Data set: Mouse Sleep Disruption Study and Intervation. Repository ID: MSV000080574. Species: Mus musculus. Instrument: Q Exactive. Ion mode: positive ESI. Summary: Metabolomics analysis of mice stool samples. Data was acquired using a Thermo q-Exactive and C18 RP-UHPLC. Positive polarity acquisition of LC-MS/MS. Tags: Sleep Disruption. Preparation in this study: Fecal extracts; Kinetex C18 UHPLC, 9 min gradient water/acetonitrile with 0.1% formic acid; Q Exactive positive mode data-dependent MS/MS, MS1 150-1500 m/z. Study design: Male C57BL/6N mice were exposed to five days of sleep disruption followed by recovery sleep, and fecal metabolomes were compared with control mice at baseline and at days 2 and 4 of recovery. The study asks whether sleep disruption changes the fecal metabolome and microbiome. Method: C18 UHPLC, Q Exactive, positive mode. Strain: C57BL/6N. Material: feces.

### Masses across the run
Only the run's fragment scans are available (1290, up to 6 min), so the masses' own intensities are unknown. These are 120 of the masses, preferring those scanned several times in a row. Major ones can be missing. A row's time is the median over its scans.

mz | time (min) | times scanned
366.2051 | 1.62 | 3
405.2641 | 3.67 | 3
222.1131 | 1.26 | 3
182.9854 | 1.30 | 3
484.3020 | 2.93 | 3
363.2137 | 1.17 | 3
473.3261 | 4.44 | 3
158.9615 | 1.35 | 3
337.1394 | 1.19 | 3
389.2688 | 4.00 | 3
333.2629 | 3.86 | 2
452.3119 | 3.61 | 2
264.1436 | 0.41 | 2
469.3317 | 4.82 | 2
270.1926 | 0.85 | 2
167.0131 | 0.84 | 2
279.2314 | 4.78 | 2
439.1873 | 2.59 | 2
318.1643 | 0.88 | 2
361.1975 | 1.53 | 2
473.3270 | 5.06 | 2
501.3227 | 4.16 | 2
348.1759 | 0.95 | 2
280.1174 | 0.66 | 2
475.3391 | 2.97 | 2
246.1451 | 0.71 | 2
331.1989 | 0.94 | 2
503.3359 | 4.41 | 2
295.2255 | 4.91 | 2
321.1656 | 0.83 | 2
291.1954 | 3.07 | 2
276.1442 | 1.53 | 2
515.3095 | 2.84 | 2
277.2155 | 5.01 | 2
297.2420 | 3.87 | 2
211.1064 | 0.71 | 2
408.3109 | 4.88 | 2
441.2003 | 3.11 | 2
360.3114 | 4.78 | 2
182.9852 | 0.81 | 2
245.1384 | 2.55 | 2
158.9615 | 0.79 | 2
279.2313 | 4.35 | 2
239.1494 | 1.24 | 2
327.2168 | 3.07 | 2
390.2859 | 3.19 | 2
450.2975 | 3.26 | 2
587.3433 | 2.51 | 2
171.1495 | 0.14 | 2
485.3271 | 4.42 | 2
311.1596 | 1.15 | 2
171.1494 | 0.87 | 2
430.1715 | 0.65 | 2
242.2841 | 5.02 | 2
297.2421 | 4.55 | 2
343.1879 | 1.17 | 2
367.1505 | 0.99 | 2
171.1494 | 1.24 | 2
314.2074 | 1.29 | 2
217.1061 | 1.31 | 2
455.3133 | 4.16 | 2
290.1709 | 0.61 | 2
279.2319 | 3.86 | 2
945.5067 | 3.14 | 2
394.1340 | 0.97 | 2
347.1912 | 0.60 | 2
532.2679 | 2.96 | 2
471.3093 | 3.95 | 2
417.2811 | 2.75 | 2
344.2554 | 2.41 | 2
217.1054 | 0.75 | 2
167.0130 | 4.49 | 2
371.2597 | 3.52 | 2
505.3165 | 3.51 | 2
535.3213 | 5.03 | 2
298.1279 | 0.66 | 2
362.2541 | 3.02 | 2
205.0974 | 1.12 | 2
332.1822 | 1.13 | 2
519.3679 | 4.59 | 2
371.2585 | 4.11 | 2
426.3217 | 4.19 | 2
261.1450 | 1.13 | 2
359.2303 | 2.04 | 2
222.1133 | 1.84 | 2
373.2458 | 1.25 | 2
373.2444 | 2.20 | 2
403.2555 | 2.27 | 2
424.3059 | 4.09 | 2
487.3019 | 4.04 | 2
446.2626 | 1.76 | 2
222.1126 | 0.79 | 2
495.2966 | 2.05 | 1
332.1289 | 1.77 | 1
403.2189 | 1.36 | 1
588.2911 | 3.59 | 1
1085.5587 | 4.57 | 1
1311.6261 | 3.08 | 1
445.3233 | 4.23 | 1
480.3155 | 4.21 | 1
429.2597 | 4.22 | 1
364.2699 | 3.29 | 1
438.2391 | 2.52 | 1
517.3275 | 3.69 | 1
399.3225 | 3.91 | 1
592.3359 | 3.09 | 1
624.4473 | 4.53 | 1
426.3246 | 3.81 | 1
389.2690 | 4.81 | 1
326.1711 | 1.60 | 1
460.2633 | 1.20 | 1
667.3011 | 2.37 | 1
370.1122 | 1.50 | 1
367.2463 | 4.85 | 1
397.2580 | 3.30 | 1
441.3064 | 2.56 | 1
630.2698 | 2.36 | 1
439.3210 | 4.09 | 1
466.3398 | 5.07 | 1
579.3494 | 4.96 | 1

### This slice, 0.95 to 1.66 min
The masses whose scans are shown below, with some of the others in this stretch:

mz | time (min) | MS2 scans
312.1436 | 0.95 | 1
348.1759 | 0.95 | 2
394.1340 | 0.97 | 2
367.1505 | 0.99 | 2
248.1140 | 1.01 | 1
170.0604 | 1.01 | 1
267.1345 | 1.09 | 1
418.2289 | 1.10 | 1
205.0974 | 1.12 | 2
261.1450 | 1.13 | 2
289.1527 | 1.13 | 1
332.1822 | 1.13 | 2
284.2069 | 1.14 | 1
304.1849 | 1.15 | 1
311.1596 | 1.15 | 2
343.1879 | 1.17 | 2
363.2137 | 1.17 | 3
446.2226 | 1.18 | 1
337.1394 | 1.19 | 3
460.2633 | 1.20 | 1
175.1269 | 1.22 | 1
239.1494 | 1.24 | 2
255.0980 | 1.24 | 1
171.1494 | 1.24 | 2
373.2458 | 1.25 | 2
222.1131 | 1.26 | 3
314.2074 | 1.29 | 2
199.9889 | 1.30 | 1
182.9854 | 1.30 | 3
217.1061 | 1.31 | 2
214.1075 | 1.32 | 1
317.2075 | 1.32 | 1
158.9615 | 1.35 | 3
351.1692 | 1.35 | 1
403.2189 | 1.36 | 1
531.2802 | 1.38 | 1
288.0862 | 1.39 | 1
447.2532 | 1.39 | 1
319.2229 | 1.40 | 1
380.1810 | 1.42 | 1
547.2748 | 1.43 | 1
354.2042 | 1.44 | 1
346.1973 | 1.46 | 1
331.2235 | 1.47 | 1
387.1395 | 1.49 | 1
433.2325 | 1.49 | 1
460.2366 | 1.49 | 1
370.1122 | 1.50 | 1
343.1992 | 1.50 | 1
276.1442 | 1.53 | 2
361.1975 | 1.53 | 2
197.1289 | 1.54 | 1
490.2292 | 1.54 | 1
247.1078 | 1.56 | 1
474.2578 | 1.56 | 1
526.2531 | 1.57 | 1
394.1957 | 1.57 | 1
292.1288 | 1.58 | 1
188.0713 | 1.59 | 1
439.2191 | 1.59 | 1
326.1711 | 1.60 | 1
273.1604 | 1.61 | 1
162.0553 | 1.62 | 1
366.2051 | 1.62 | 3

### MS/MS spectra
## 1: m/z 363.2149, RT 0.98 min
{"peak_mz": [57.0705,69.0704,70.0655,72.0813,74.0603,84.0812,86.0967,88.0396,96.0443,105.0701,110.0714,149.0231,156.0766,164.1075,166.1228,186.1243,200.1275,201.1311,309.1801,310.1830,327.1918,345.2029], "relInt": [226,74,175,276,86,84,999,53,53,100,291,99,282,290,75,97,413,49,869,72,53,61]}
Best ion formula, uncertain: C16H31N2O7+. A better scan would help confirm this. Estimated probability 0.64.
Peak assignments: m/z 345.2029 C16H29N2O6+ (loss of H2O); m/z 327.1918 C16H27N2O5+ (loss of 2 H2O); m/z 309.1801 C16H25N2O4+ (loss of 3 H2O); m/z 200.1275 C10H18NO3+; m/z 166.1228 C10H16NO+; m/z 164.1075 C10H14NO+; m/z 149.0231 C8H5O3+; m/z 105.0701 C8H9+; m/z 96.0443 C5H6NO+; m/z 88.0396 C3H6NO2+; m/z 86.0967 C5H12N+; m/z 84.0812 C5H10N+; m/z 74.0603 C3H8NO+; m/z 72.0813 C4H10N+; m/z 70.0655 C4H8N+; m/z 69.0704 C5H9+; m/z 57.0705 C4H9+

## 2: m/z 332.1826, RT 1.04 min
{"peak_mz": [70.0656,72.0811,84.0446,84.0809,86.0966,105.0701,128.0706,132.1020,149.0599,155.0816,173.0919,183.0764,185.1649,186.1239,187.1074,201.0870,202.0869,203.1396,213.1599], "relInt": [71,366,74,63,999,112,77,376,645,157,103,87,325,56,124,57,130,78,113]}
Likely formula C14H25N3O6 ([M+H]+, ion C14H26N3O6+). A better scan would help confirm this. Estimated probability 0.92.
Peak assignments: m/z 213.1599 C11H21N2O2+; m/z 203.1396 C9H19N2O3+; m/z 202.0869 C12H12NO2+; m/z 201.0870 C8H13N2O4+; m/z 187.1074 C8H15N2O3+; m/z 186.1239 C8H16N3O2+; m/z 185.1649 C10H21N2O+; m/z 183.0764 C8H11N2O3+; m/z 173.0919 C7H13N2O3+; m/z 155.0816 C7H11N2O2+; m/z 149.0599 C9H9O2+; m/z 132.1020 C6H14NO2+; m/z 128.0706 C6H10NO2+; m/z 105.0701 C8H9+; m/z 86.0966 C5H12N+; m/z 84.0809 C5H10N+; m/z 84.0446 C4H6NO+; m/z 72.0811 C4H10N+; m/z 70.0656 C4H8N+

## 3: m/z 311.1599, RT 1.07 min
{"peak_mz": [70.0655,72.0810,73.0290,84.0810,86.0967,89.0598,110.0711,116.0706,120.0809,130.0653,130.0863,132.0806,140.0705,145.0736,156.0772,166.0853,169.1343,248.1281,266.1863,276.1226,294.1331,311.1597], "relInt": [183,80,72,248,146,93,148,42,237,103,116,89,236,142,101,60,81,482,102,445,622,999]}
Best ion formula, uncertain: C15H23N2O5+. A better scan would help confirm this. Estimated probability 0.86.
Peak assignments: m/z 311.1597 precursor; m/z 294.1331 C15H20NO5+ (loss of NH3); m/z 276.1226 C15H18NO4+ (loss of H2O + NH3); m/z 248.1281 C14H18NO3+ (loss of CH5NO2); m/z 169.1343 C9H17N2O+; m/z 140.0705 C7H10NO2+; m/z 132.0806 C9H10N+; m/z 130.0863 C6H12NO2+; m/z 130.0653 C9H8N+; m/z 120.0809 C8H10N+; m/z 116.0706 C5H10NO2+; m/z 89.0598 C4H9O2+; m/z 86.0967 C5H12N+; m/z 84.0810 C5H10N+; m/z 73.0290 C3H5O2+; m/z 72.0810 C4H10N+; m/z 70.0655 C4H8N+

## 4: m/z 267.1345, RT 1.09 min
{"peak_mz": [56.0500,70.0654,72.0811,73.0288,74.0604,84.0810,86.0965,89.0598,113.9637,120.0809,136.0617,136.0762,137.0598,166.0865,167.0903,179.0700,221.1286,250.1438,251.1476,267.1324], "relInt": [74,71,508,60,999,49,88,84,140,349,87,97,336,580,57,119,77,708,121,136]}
Likely H-Thr-Phe-OH, CC(O)C(N)C(=O)NC(Cc1ccccc1)C(=O)O or a close isomer (C13H18N2O4, [M+H]+). Estimated probability 0.80. Class: Carboxylic acids and derivatives.
Peak assignments: m/z 267.1324 precursor; m/z 221.1286 C12H17N2O2+ (loss of CH2O2); m/z 179.0700 C10H11O3+ (loss of C3H8N2O); m/z 166.0865 C9H12NO2+; m/z 137.0598 C8H9O2+; m/z 136.0762 C8H10NO+; m/z 120.0809 C8H10N+; m/z 89.0598 C4H9O2+; m/z 86.0965 C5H12N+; m/z 84.0810 C5H10N+; m/z 74.0604 C3H8NO+; m/z 73.0288 C3H5O2+; m/z 72.0811 C4H10N+; m/z 70.0654 C4H8N+; m/z 56.0500 C3H6N+

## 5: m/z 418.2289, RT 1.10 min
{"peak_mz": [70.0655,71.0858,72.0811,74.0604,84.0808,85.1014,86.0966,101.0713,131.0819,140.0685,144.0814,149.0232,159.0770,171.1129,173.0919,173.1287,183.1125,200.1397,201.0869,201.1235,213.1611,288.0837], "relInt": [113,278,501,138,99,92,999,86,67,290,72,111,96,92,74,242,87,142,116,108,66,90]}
Best ion formula, uncertain: C17H32N5O7+. A better scan would help confirm this. Estimated probability 0.67.
Peak assignments: m/z 288.0837 C10H14N3O7+; m/z 213.1611 C11H21N2O2+; m/z 201.1235 C9H17N2O3+; m/z 201.0869 C8H13N2O4+; m/z 200.1397 C9H18N3O2+; m/z 183.1125 C9H15N2O2+; m/z 173.1287 C8H17N2O2+; m/z 173.0919 C7H13N2O3+; m/z 171.1129 C8H15N2O2+; m/z 159.0770 C6H11N2O3+; m/z 149.0232 C8H5O3+; m/z 144.0814 C10H10N+; m/z 140.0685 C5H8N4O+•; m/z 131.0819 C5H11N2O2+; m/z 101.0713 C4H9N2O+; m/z 86.0966 C5H12N+; m/z 85.1014 C6H13+; m/z 84.0808 C5H10N+; m/z 74.0604 C3H8NO+; m/z 72.0811 C4H10N+; m/z 71.0858 C5H11+; m/z 70.0655 C4H8N+

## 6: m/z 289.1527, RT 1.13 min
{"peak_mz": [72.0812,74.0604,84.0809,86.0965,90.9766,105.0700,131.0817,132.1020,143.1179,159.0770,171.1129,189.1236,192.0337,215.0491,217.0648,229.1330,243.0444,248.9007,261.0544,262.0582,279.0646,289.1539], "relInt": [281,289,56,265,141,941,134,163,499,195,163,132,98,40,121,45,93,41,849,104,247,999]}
Likely formula C14H22N2O3 ([M+Na]+, ion C14H22N2NaO3+). This ion alone may not settle the call. Estimated probability 0.92.
Peak assignments: m/z 289.1539 precursor; m/z 229.1330 C14H17N2O+; m/z 189.1236 C8H17N2O3+; m/z 171.1129 C8H15N2O2+; m/z 159.0770 C6H11N2O3+; m/z 143.1179 C7H15N2O+; m/z 132.1020 C6H14NO2+; m/z 131.0817 C5H11N2O2+; m/z 105.0700 C8H9+; m/z 86.0965 C5H12N+; m/z 84.0809 C5H10N+; m/z 74.0604 C3H8NO+; m/z 72.0812 C4H10N+

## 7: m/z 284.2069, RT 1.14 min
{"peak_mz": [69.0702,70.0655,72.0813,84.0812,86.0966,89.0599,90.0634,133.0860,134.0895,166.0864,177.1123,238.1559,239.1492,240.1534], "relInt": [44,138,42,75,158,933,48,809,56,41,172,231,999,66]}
Likely formula C12H26O6 ([M+NH4]+, ion C12H30NO6+). Estimated probability 0.90. Class: Organooxygen compounds.
Peak assignments: m/z 239.1492 C10H23O6+ (loss of C2H7N); m/z 133.0860 C6H13O3+; m/z 89.0599 C4H9O2+; m/z 69.0702 C5H9+
Chance of each structure for C12H26O6 [M+NH4]+: 3,6,9,12,15-Pentaoxaheptadecan-1-ol, CCOCCOCCOCCOCCOCCO (0.54); not listed (0.46)

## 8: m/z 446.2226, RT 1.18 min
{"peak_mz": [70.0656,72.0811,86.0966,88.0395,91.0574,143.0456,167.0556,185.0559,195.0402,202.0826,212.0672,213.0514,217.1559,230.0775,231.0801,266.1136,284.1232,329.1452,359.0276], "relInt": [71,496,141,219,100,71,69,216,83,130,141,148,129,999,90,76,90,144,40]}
Likely formula C18H31N5O8 ([M+H]+, ion C18H32N5O8+). Estimated probability 0.98.
Peak assignments: m/z 329.1452 C13H21N4O6+; m/z 284.1232 C12H18N3O5+; m/z 266.1136 C12H16N3O4+; m/z 230.0775 C8H12N3O5+; m/z 217.1559 C10H21N2O3+; m/z 213.0514 C8H9N2O5+; m/z 212.0672 C8H10N3O4+; m/z 202.0826 C7H12N3O4+; m/z 195.0402 C8H7N2O4+; m/z 185.0559 C7H9N2O4+; m/z 143.0456 C5H7N2O3+; m/z 88.0395 C3H6NO2+; m/z 86.0966 C5H12N+; m/z 72.0811 C4H10N+; m/z 70.0656 C4H8N+
Chance of each structure for C18H31N5O8 [M+H]+: CC(C)C(NC(=O)C(NC(=O)C(CC(N)=O)NC(=O)C(N)CC(=O)O)C(C)C)C(=O)O (in silico) (0.18); not listed (0.82)

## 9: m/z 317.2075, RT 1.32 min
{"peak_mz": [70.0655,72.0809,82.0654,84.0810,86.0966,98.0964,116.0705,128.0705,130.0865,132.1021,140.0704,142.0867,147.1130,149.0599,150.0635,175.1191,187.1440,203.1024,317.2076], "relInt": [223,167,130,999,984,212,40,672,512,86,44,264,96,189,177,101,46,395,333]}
Likely formula C15H28N2O5 ([M+H]+, ion C15H29N2O5+). Estimated probability 0.83. Class: Carboxylic acids and derivatives.
Peak assignments: m/z 317.2076 precursor; m/z 203.1024 C8H15N2O4+; m/z 187.1440 C9H19N2O2+; m/z 149.0599 C9H9O2+; m/z 147.1130 C6H15N2O2+; m/z 142.0867 C7H12NO2+; m/z 140.0704 C7H10NO2+; m/z 132.1021 C6H14NO2+; m/z 130.0865 C6H12NO2+; m/z 128.0705 C6H10NO2+; m/z 116.0705 C5H10NO2+; m/z 98.0964 C6H12N+; m/z 86.0966 C5H12N+; m/z 84.0810 C5H10N+; m/z 82.0654 C5H8N+; m/z 72.0809 C4H10N+; m/z 70.0655 C4H8N+

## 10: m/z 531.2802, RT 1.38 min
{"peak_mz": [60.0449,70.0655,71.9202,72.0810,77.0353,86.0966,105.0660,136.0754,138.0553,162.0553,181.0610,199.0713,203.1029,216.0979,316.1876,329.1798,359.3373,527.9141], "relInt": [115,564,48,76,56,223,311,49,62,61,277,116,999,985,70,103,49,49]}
Likely formula C22H38N6O9 ([M+H]+, ion C22H39N6O9+). Estimated probability 0.95. Class: Polypeptides.
Peak assignments: m/z 316.1876 C14H26N3O5+; m/z 216.0979 C8H14N3O4+; m/z 203.1029 C8H15N2O4+; m/z 199.0713 C8H11N2O4+; m/z 181.0610 C8H9N2O3+; m/z 162.0553 C9H8NO2+; m/z 138.0553 C7H8NO2+; m/z 136.0754 C8H10NO+; m/z 105.0660 C3H9N2O2+; m/z 86.0966 C5H12N+; m/z 72.0810 C4H10N+; m/z 70.0655 C4H8N+; m/z 60.0449 C2H6NO+

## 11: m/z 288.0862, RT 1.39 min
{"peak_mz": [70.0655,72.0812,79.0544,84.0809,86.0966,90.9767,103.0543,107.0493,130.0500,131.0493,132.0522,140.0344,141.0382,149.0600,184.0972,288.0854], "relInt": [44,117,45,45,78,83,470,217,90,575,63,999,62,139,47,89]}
Likely formula C15H13NO5 ([M+H]+, ion C15H14NO5+). Estimated probability 0.98.
Peak assignments: m/z 288.0854 precursor; m/z 149.0600 C9H9O2+; m/z 140.0344 C6H6NO3+; m/z 131.0493 C9H7O+; m/z 130.0500 C5H8NO3+; m/z 107.0493 C7H7O+; m/z 103.0543 C8H7+; m/z 79.0544 C6H7+; m/z 70.0655 C4H8N+
Chance of each structure for C15H13NO5 [M+H]+: O=C(OC(Cc1ccccc1)C(=O)O)c1cccnc1O (in silico) (0.17); O=C(O)c1ccc(=O)n(C(Cc2ccccc2)C(=O)O)c1 (0.10); not listed (0.73)

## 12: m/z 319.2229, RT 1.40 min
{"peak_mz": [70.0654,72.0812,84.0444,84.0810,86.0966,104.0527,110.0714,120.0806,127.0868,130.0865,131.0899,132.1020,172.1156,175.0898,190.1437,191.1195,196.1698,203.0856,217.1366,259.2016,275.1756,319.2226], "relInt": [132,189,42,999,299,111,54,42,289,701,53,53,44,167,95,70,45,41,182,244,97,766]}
Likely formula C15H30N2O5 ([M+H]+, ion C15H31N2O5+). Estimated probability 0.97. Class: Carboxylic acids and derivatives.
Peak assignments: m/z 319.2226 precursor; m/z 259.2016 C13H27N2O3+ (loss of C2H4O2); m/z 196.1698 C12H22NO+; m/z 190.1437 C9H20NO3+; m/z 132.1020 C6H14NO2+; m/z 130.0865 C6H12NO2+; m/z 127.0868 C6H11N2O+; m/z 120.0806 C8H10N+; m/z 86.0966 C5H12N+; m/z 84.0810 C5H10N+; m/z 84.0444 C4H6NO+; m/z 72.0812 C4H10N+; m/z 70.0654 C4H8N+

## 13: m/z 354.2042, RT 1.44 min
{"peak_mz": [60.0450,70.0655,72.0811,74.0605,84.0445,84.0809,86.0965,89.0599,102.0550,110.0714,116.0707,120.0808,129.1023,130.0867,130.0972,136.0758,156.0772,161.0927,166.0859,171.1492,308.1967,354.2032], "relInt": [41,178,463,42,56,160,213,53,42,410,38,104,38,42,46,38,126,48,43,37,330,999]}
Best ion formula, uncertain: C17H28N3O5+. Estimated probability 0.72.
Peak assignments: m/z 354.2032 precursor; m/z 308.1967 C16H26N3O3+ (loss of CH2O2); m/z 171.1492 C9H19N2O+; m/z 166.0859 C9H12NO2+; m/z 161.0927 C6H13N2O3+; m/z 156.0772 C6H10N3O2+; m/z 136.0758 C8H10NO+; m/z 130.0972 C5H12N3O+; m/z 130.0867 C6H12NO2+; m/z 129.1023 C6H13N2O+; m/z 120.0808 C8H10N+; m/z 116.0707 C5H10NO2+; m/z 110.0714 C5H8N3+; m/z 102.0550 C4H8NO2+; m/z 86.0965 C5H12N+; m/z 84.0809 C5H10N+; m/z 84.0445 C4H6NO+; m/z 74.0605 C3H8NO+; m/z 72.0811 C4H10N+; m/z 70.0655 C4H8N+; m/z 60.0450 C2H6NO+

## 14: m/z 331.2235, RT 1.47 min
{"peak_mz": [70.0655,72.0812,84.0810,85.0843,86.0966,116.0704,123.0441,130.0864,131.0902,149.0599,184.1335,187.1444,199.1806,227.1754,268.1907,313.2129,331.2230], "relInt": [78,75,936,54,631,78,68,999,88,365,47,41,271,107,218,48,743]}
Likely formula C16H30N2O5 ([M+H]+, ion C16H31N2O5+). Estimated probability 0.91.
Peak assignments: m/z 331.2230 precursor; m/z 313.2129 C16H29N2O4+ (loss of H2O); m/z 268.1907 C15H26NO3+ (loss of CH5NO2); m/z 227.1754 C12H23N2O2+; m/z 199.1806 C11H23N2O+; m/z 187.1444 C9H19N2O2+; m/z 184.1335 C10H18NO2+; m/z 149.0599 C9H9O2+; m/z 130.0864 C6H12NO2+; m/z 123.0441 C7H7O2+; m/z 116.0704 C5H10NO2+; m/z 86.0966 C5H12N+; m/z 84.0810 C5H10N+; m/z 72.0812 C4H10N+; m/z 70.0655 C4H8N+
Chance of each structure for C16H30N2O5 [M+H]+: NC(CCCCNC(=O)CCCCCCCCC(=O)O)C(=O)O (in silico) (0.12); NCCCCC(NC(=O)CCCCCCCCC(=O)O)C(=O)O (in silico) (0.07); not listed (0.81)

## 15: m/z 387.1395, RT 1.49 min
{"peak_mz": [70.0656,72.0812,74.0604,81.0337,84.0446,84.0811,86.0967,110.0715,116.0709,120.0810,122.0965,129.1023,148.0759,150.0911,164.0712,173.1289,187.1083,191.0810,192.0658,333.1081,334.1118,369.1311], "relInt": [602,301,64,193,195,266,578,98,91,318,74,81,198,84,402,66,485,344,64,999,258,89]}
Best ion formula, uncertain: C16H23N2O9+. This ion alone may not settle the call. Estimated probability 0.86.
Peak assignments: m/z 369.1311 C16H21N2O8+ (loss of H2O); m/z 333.1081 C16H17N2O6+ (loss of 3 H2O); m/z 192.0658 C10H10NO3+; m/z 191.0810 C10H11N2O2+; m/z 187.1083 C8H15N2O3+; m/z 173.1289 C8H17N2O2+; m/z 164.0712 C9H10NO2+; m/z 150.0911 C9H12NO+; m/z 148.0759 C9H10NO+; m/z 129.1023 C6H13N2O+; m/z 122.0965 C8H12N+; m/z 120.0810 C8H10N+; m/z 116.0709 C5H10NO2+; m/z 86.0967 C5H12N+; m/z 84.0811 C5H10N+; m/z 84.0446 C4H6NO+; m/z 81.0337 C5H5O+; m/z 74.0604 C3H8NO+; m/z 72.0812 C4H10N+; m/z 70.0656 C4H8N+

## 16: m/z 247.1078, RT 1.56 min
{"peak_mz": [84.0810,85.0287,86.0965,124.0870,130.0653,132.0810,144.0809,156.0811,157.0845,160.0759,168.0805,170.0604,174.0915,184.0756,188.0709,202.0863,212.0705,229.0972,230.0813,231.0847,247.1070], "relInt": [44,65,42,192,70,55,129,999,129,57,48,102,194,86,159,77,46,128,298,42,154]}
Likely formula C13H14N2O3 ([M+H]+, ion C13H15N2O3+). Estimated probability 0.95.
Peak assignments: m/z 247.1070 precursor; m/z 230.0813 C13H12NO3+ (loss of NH3); m/z 229.0972 C13H13N2O2+ (loss of H2O); m/z 212.0705 C13H10NO2+ (loss of H2O + NH3); m/z 202.0863 C12H12NO2+ (loss of CH3NO); m/z 188.0709 C11H10NO2+ (loss of C2H5NO); m/z 184.0756 C12H10NO+ (loss of CH5NO2); m/z 174.0915 C11H12NO+ (loss of C2H3NO2); m/z 170.0604 C11H8NO+ (loss of C2H7NO2); m/z 168.0805 C12H10N+ (loss of CH5NO3); m/z 160.0759 C10H10NO+ (loss of C3H5NO2); m/z 156.0811 C11H10N+ (loss of C2H5NO3); m/z 144.0809 C10H10N+; m/z 132.0810 C9H10N+; m/z 130.0653 C9H8N+; m/z 85.0287 C4H5O2+; m/z 84.0810 C5H10N+
Chance of each structure for C13H14N2O3 [M+H]+: O=C(O)C1Cc2c([nH]c3ccccc23)C(CO)N1 (0.43); 2-amino-5-(1H-indol-3-yl)-4-oxopentanoic acid, NC(CC(=O)Cc1c[nH]c2ccccc12)C(=O)O (0.04); not listed (0.53)

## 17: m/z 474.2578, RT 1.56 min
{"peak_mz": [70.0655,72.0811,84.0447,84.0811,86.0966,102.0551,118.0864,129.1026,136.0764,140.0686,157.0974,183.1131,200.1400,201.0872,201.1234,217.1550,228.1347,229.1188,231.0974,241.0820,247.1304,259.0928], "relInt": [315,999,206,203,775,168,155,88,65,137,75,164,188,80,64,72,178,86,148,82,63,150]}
Likely formula C20H35N5O8 ([M+H]+, ion C20H36N5O8+). Estimated probability 0.90.
Peak assignments: m/z 259.0928 C10H15N2O6+; m/z 247.1304 C10H19N2O5+; m/z 241.0820 C10H13N2O5+; m/z 231.0974 C9H15N2O5+; m/z 229.1188 C10H17N2O4+; m/z 228.1347 C10H18N3O3+; m/z 217.1550 C10H21N2O3+; m/z 201.1234 C9H17N2O3+; m/z 201.0872 C8H13N2O4+; m/z 200.1400 C9H18N3O2+; m/z 183.1131 C9H15N2O2+; m/z 157.0974 C7H13N2O2+; m/z 140.0686 C5H8N4O+•; m/z 136.0764 C8H10NO+; m/z 129.1026 C6H13N2O+; m/z 118.0864 C5H12NO2+; m/z 102.0551 C4H8NO2+; m/z 86.0966 C5H12N+; m/z 84.0811 C5H10N+; m/z 84.0447 C4H6NO+; m/z 72.0811 C4H10N+; m/z 70.0655 C4H8N+

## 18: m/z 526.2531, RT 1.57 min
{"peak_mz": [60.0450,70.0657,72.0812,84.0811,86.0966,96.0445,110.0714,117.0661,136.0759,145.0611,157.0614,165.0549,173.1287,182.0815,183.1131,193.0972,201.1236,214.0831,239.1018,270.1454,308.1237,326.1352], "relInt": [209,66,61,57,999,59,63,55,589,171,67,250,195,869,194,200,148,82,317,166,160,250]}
Likely formula C23H35N5O9 ([M+H]+, ion C23H36N5O9+). Estimated probability 0.94.
Peak assignments: m/z 326.1352 C14H20N3O6+; m/z 308.1237 C14H18N3O5+; m/z 270.1454 C12H20N3O4+; m/z 214.0831 C8H12N3O4+; m/z 201.1236 C9H17N2O3+; m/z 193.0972 C10H13N2O2+; m/z 183.1131 C9H15N2O2+; m/z 182.0815 C9H12NO3+; m/z 173.1287 C8H17N2O2+; m/z 165.0549 C9H9O3+; m/z 157.0614 C6H9N2O3+; m/z 145.0611 C5H9N2O3+; m/z 136.0759 C8H10NO+; m/z 117.0661 C4H9N2O2+; m/z 110.0714 C5H8N3+; m/z 96.0445 C5H6NO+; m/z 86.0966 C5H12N+; m/z 84.0811 C5H10N+; m/z 72.0812 C4H10N+; m/z 70.0657 C4H8N+; m/z 60.0450 C2H6NO+
Chance of each structure for C23H35N5O9 [M+H]+: CC(C)CC(N)C(=O)NC(CO)C(=O)NC(CO)C(=O)NCC(=O)NC(Cc1ccc(O)cc1)C(=O)O (in silico) (0.21); not listed (0.79)

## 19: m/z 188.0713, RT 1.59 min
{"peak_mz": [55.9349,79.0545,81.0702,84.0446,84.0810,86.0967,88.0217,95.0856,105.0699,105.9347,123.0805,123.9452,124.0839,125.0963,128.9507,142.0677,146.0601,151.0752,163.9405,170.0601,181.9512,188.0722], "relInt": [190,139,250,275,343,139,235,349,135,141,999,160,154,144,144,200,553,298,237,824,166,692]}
Ion formula C11H10NO2+; adduct and structure open. May be an in-source fragment. Much of the strong signal is not assigned to this ion.

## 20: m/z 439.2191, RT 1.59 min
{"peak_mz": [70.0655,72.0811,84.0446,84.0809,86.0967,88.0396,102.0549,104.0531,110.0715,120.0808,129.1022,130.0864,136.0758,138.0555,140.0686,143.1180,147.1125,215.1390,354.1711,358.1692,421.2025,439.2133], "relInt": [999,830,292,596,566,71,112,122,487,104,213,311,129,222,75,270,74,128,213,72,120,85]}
Best ion formula, uncertain: C18H32N4NaO7+. This ion alone may not settle the call. Estimated probability 0.51.
Peak assignments: m/z 439.2133 precursor; m/z 215.1390 C10H19N2O3+; m/z 147.1125 C6H15N2O2+; m/z 143.1180 C7H15N2O+; m/z 140.0686 C5H11NNaO2+; m/z 138.0555 C7H8NO2+; m/z 136.0758 C8H10NO+; m/z 130.0864 C6H12NO2+; m/z 129.1022 C6H13N2O+; m/z 120.0808 C8H10N+; m/z 110.0715 C5H8N3+; m/z 102.0549 C4H8NO2+; m/z 88.0396 C3H6NO2+; m/z 86.0967 C5H12N+; m/z 84.0809 C5H10N+; m/z 84.0446 C4H6NO+; m/z 72.0811 C4H10N+; m/z 70.0655 C4H8N+

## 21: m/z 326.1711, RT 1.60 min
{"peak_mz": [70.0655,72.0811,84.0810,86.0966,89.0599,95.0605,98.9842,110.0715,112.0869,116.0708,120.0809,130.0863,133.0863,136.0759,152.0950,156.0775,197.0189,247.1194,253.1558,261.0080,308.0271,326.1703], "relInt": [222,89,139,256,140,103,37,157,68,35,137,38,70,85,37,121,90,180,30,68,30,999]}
Likely formula C15H23N3O5 ([M+H]+, ion C15H24N3O5+). A better scan would help confirm this. Estimated probability 0.72.
Peak assignments: m/z 326.1703 precursor; m/z 253.1558 C13H21N2O3+ (loss of C2H3NO2); m/z 247.1194 C14H17NO3+•; m/z 197.0189 C7H5N2O5+; m/z 156.0775 C6H10N3O2+; m/z 152.0950 C8H12N2O+•; m/z 136.0759 C8H10NO+; m/z 133.0863 C6H13O3+; m/z 130.0863 C6H12NO2+; m/z 120.0809 C8H10N+; m/z 116.0708 C5H10NO2+; m/z 112.0869 C5H10N3+; m/z 110.0715 C5H8N3+; m/z 95.0605 C5H7N2+; m/z 89.0599 C4H9O2+; m/z 86.0966 C5H12N+; m/z 84.0810 C5H10N+; m/z 72.0811 C4H10N+; m/z 70.0655 C4H8N+

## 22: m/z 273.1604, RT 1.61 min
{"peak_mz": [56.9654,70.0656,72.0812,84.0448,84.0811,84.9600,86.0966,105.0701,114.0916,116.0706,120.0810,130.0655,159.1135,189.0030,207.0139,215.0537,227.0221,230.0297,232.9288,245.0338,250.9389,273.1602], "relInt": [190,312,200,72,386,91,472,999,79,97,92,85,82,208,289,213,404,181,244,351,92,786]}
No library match. No confident formula. By mass alone: 130.0655 C9H8N+, 120.0810 C8H10N+, 116.0706 C5H10NO2+, 114.0916 C6H12NO+, 105.0701 C8H9+, 86.0966 C5H12N+, 84.0811 C5H10N+, 84.0448 C4H6NO+, 72.0812 C4H10N+, 70.0656 C4H8N+.

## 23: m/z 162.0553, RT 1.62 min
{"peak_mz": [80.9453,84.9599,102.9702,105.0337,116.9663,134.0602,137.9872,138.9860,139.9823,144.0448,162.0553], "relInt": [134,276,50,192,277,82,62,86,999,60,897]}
Likely magnesium adduct ion: MgC3H12N3OS+. Estimated probability 0.56.

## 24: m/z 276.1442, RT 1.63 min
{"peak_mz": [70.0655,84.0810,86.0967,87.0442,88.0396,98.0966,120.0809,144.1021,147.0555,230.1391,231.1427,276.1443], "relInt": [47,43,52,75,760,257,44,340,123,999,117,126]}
Likely formula C12H21NO6 ([M+H]+, ion C12H22NO6+). Estimated probability 0.97.
Peak assignments: m/z 276.1443 precursor; m/z 230.1391 C11H20NO4+ (loss of CH2O2); m/z 144.1021 C7H14NO2+; m/z 120.0809 C8H10N+; m/z 98.0966 C6H12N+; m/z 88.0396 C3H6NO2+; m/z 87.0442 C4H7O2+; m/z 86.0967 C5H12N+; m/z 84.0810 C5H10N+; m/z 70.0655 C4H8N+

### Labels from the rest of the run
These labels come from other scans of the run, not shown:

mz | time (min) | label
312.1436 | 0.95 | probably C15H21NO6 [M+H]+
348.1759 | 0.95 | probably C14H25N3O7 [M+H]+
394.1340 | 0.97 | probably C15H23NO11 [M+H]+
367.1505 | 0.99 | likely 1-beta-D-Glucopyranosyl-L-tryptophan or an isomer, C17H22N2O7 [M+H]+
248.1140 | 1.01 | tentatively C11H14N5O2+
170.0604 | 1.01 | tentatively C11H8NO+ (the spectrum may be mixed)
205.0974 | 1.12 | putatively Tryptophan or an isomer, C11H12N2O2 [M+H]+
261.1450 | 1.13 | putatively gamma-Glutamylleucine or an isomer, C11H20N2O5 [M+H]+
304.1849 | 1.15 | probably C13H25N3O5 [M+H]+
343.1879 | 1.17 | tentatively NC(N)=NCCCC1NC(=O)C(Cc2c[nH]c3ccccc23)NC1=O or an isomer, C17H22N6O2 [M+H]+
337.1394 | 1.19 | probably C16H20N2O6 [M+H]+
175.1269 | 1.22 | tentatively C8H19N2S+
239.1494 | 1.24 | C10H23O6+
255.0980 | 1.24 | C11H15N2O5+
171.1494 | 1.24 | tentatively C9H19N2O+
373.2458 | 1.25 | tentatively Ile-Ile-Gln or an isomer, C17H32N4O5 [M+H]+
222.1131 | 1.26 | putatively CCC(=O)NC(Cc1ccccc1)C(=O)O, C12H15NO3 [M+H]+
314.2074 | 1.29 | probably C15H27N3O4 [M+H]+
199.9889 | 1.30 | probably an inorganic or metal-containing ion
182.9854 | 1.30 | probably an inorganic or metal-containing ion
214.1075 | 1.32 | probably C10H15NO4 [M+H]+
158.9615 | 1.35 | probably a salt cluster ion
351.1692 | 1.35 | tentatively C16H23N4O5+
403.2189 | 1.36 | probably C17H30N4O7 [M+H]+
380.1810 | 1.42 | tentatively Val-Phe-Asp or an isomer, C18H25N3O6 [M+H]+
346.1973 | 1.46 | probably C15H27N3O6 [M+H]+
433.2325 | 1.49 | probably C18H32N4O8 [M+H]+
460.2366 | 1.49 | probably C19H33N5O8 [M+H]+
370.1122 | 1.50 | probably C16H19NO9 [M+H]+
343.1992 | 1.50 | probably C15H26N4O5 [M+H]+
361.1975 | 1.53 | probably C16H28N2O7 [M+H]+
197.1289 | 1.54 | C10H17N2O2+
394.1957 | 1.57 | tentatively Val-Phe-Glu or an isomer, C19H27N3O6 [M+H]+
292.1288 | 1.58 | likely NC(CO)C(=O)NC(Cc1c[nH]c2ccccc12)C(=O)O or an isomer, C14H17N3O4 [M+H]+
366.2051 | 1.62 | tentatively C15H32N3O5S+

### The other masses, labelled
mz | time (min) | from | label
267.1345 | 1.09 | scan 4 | likely H-Thr-Phe-OH or an isomer, C13H18N2O4 [M+H]+
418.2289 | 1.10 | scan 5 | tentatively C17H32N5O7+
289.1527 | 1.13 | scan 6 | probably C14H22N2O3 [M+Na]+
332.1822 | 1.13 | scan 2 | probably C14H25N3O6 [M+H]+
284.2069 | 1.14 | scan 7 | probably C12H26O6 [M+NH4]+
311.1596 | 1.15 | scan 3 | tentatively C15H23N2O5+
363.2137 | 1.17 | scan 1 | tentatively C16H31N2O7+
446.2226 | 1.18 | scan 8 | probably C18H31N5O8 [M+H]+
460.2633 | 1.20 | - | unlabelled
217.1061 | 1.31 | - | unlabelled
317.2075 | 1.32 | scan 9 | probably C15H28N2O5 [M+H]+
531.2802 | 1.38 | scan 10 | probably C22H38N6O9 [M+H]+
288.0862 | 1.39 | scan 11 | probably C15H13NO5 [M+H]+
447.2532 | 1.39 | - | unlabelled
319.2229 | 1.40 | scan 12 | probably C15H30N2O5 [M+H]+
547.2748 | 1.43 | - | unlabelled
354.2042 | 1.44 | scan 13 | tentatively C17H28N3O5+
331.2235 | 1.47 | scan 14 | probably C16H30N2O5 [M+H]+
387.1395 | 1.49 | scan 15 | tentatively C16H23N2O9+
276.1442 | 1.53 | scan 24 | probably C12H21NO6 [M+H]+
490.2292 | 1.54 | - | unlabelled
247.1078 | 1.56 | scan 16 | probably C13H14N2O3 [M+H]+
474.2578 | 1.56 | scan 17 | probably C20H35N5O8 [M+H]+
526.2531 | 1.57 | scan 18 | probably C23H35N5O9 [M+H]+
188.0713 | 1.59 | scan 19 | probably C11H10NO2+ (the spectrum may be mixed)
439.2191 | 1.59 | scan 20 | tentatively C18H32N4NaO7+
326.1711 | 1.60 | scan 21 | probably C15H23N3O5 [M+H]+
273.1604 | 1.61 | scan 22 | unlabelled
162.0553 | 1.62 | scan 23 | probably a magnesium adduct ion